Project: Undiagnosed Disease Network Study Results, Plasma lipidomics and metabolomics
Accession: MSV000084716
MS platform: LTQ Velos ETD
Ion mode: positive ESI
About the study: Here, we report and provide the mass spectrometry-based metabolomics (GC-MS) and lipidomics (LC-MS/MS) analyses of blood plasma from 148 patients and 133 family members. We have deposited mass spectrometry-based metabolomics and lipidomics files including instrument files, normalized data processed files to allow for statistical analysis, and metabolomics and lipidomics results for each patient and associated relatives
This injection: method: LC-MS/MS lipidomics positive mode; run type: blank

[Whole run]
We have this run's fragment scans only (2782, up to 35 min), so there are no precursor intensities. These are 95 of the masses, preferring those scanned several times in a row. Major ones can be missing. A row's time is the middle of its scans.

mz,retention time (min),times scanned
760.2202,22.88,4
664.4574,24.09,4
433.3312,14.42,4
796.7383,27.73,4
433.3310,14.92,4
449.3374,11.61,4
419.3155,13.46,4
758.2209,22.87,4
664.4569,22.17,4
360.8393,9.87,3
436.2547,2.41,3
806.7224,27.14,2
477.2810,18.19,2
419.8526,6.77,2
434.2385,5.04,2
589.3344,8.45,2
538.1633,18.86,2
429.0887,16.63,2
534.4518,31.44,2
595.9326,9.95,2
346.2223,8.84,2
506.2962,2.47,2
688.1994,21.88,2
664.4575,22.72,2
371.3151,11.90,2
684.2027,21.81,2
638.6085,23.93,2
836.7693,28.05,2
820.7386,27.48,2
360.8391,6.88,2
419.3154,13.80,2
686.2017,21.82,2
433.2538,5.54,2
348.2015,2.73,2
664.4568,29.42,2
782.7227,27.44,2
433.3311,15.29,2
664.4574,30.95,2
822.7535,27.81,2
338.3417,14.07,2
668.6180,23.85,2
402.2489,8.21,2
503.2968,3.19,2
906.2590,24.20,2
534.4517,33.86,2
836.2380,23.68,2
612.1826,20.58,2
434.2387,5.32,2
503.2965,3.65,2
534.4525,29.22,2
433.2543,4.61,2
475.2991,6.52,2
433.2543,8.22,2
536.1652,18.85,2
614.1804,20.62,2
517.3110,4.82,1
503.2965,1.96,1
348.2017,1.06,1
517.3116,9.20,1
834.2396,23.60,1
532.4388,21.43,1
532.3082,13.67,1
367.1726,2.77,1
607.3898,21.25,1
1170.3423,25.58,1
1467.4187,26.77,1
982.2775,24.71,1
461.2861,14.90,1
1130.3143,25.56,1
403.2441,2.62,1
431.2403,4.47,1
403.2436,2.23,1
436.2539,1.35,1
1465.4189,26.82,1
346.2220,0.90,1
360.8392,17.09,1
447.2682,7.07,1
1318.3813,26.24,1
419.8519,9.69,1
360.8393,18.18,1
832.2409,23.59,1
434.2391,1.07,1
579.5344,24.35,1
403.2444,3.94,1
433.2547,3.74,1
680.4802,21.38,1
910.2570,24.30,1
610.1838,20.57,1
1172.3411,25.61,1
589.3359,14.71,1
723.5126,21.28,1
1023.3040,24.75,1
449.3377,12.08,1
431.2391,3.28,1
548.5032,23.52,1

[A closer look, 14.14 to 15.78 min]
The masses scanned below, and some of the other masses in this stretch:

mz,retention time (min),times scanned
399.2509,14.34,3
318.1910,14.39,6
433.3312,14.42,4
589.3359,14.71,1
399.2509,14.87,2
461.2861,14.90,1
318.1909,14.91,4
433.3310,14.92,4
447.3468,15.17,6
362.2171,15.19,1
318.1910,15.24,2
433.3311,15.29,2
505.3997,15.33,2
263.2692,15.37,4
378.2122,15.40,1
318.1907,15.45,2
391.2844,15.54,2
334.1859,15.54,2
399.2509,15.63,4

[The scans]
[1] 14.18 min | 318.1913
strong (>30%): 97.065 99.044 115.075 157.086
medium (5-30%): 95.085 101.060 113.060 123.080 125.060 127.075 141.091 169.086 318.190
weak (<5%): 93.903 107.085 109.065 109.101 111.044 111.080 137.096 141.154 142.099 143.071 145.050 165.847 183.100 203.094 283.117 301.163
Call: Fragments: 157.086 C8H13O3+, 99.044 C5H7O2+, 97.065 C6H9O+. Ion formula C15H28NO6+; adduct and structure open.

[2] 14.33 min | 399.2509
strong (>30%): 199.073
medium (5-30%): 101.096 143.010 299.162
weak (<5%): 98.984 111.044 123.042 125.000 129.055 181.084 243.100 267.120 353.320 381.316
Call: [M+H]+ of C18H39O7P. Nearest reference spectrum Tri(butoxyethyl)phosphate, CCCCOCCOP(=O)(OCCOCCCC)OCCOCCCC; the fit is partial, so an isomer is as likely.

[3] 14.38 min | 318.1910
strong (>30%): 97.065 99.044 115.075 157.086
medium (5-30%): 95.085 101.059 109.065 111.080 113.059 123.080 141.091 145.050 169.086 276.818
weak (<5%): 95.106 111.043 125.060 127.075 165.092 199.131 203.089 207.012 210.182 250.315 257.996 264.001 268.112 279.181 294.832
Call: Ion C15H28NO6+, likely [M+NH4]+ of C15H24O6; structure open.

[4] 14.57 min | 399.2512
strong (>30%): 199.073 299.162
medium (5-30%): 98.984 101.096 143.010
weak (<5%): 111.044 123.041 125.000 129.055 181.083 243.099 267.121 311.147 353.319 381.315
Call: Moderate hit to Tri(butoxyethyl)phosphate, CCCCOCCOP(=O)(OCCOCCCC)OCCOCCCC; C18H39O7P as [M+H]+. The formula is firmer than the structure.

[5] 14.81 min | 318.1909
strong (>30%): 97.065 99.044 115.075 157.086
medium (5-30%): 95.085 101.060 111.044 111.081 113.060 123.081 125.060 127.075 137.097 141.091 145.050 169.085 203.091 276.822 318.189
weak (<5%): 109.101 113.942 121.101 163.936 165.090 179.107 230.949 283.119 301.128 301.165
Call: Fragment formulas: 157.086 C8H13O3+, 141.091 C8H13O2+, 115.075 C6H11O2+, 101.060 C5H9O2+, 99.044 C5H7O2+, 97.065 C6H9O+. Ion formula C15H28NO6+; adduct and structure open.

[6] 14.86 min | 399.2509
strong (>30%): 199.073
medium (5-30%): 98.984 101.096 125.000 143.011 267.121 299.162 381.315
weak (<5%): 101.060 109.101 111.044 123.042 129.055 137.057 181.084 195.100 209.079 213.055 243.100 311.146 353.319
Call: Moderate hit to Tri(butoxyethyl)phosphate, CCCCOCCOP(=O)(OCCOCCCC)OCCOCCCC; C18H39O7P as [M+H]+. The formula is firmer than the structure.

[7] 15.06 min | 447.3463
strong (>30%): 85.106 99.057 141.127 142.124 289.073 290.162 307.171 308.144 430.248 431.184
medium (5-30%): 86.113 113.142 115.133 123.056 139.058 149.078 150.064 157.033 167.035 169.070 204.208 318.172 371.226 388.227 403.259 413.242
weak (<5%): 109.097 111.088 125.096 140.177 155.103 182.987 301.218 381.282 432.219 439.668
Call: Ion formula probably C28H47O4+. Much of the strong signal is not assigned to this ion.

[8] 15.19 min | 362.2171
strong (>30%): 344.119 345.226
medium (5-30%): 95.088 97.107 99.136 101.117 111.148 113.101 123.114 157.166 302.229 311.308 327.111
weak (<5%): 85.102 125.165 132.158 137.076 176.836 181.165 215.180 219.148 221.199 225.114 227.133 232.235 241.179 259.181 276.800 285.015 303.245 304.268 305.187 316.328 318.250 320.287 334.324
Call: Ion formula C17H32NO7+; adduct and structure open. A better scan would help confirm this.

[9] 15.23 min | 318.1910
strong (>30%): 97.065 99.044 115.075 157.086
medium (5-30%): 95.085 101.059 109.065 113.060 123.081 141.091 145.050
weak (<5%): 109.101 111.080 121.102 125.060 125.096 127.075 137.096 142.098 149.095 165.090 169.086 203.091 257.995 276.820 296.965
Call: Peaks explained: 157.086 C8H13O3+, 115.075 C6H11O2+, 99.044 C5H7O2+, 97.065 C6H9O+. Ion C15H28NO6+, likely [M+NH4]+ of C15H24O6; structure open.

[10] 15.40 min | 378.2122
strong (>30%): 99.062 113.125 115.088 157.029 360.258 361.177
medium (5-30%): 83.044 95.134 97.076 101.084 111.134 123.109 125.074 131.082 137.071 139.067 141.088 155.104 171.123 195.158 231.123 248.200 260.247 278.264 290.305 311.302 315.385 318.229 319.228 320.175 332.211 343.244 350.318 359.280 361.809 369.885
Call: Small ions: 137.071 C7H9N2O+, 97.076 C5H9N2+. Formula: undetermined. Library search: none.

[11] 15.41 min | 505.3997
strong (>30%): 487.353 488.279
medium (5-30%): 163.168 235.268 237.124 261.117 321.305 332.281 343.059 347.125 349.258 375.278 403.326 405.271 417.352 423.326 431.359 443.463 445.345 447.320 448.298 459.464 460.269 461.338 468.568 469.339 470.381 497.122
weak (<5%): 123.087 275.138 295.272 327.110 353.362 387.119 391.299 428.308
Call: Ion formula probably C30H53N2O4+. A better scan would help confirm this.

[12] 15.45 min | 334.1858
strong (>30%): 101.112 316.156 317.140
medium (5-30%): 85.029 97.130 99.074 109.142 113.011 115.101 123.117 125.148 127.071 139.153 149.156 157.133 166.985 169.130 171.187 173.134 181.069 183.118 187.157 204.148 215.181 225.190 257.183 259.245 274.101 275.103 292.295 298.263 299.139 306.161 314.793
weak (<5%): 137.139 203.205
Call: Small ions: 123.117 C9H15+, 85.029 C4H5O2+. Formula: undetermined. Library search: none.

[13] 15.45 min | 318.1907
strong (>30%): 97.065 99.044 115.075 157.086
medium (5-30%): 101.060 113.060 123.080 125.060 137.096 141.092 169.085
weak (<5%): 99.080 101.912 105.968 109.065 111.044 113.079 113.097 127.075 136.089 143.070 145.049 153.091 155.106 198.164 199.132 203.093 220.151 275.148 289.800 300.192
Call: Peaks explained: 157.086 C8H13O3+, 99.044 C5H7O2+, 97.065 C6H9O+. Ion C15H28NO6+, likely [M+NH4]+ of C15H24O6; structure open.

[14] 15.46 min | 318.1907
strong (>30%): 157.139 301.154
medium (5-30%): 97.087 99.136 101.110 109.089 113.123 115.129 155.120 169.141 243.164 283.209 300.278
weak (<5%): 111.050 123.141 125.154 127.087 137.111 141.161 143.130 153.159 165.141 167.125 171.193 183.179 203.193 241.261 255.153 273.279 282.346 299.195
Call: Ion formula C15H28NO6+; adduct and structure open. A better scan would help confirm this.

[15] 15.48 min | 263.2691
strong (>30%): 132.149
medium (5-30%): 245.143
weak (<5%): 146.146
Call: Ion formula probably C14H35N2O2+. A better scan would help confirm this. Much of the strong signal is not assigned to this ion.

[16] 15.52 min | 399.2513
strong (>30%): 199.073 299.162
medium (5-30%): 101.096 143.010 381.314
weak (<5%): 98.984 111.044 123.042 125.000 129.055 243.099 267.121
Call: Level 3: C18H39O7P | [M+H]+ | Tri(butoxyethyl)phosphate or isomer | CCCCOCCOP(=O)(OCCOCCCC)OCCOCCCC

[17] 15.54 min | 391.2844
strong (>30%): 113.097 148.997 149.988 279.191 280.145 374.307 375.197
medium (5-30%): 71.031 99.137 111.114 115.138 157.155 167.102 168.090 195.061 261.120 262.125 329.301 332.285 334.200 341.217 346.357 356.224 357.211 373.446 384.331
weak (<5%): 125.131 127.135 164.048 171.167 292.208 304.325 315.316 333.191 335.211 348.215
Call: Ion formula probably C24H39O4+. Much of the strong signal is not assigned to this ion.

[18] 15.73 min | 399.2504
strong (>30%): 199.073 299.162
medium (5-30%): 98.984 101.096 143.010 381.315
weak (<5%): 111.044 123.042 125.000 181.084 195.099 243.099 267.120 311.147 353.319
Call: Peaks explained: 299.162 C12H28O6P+, 243.099 C8H20O6P+, 199.073 C6H16O5P+, 143.010 C2H8O5P+, 101.096 C6H13O+, 98.984 H4O4P+. C18H39O7P, [M+H]+: Tri(butoxyethyl)phosphate or an isomer (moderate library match). C(COCCCC)OP(=O)(OCCOCCCC)OCCOCCCC

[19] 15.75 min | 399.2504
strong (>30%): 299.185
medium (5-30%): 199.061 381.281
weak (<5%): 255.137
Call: Ion formula C18H40O7P+; adduct and structure open. A better scan would help confirm this.

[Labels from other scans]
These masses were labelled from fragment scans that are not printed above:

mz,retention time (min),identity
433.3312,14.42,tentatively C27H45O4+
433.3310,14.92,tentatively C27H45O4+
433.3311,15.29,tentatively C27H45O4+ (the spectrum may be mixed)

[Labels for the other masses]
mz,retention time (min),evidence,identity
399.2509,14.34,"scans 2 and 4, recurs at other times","tentatively Tri(butoxyethyl)phosphate or an isomer, C18H39O7P [M+H]+, usually a lab contaminant (perhaps background, or a peak's tail)"
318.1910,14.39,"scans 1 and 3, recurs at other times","probably C15H24O6 [M+NH4]+ (perhaps background, or a peak's tail)"
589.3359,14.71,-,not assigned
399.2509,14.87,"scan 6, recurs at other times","tentatively Tri(butoxyethyl)phosphate or an isomer, C18H39O7P [M+H]+, usually a lab contaminant (perhaps background, or a peak's tail)"
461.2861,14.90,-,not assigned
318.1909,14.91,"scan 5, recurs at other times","C15H28NO6+ (perhaps background, or a peak's tail)"
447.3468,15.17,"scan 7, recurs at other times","tentatively C28H47O4+ (the spectrum may be mixed) (perhaps background, or a peak's tail)"
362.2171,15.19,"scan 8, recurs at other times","probably C17H32NO7+ (perhaps background, or a peak's tail)"
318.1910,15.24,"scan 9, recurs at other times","probably C15H24O6 [M+NH4]+ (perhaps background, or a peak's tail)"
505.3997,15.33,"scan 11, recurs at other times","tentatively C30H53N2O4+ (perhaps background, or a peak's tail)"
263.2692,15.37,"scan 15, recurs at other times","tentatively C14H35N2O2+ (the spectrum may be mixed) (perhaps background, or a peak's tail)"
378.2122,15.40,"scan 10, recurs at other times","not assigned (perhaps background, or a peak's tail)"
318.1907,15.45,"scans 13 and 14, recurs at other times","probably C15H24O6 [M+NH4]+ (perhaps background, or a peak's tail)"
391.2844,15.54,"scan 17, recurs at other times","tentatively C24H39O4+ (the spectrum may be mixed) (perhaps background, or a peak's tail)"
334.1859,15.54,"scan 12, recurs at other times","not assigned (perhaps background, or a peak's tail)"
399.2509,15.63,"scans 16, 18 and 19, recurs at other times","tentatively Tri(butoxyethyl)phosphate or an isomer, C18H39O7P [M+H]+, usually a lab contaminant (perhaps background, or a peak's tail)"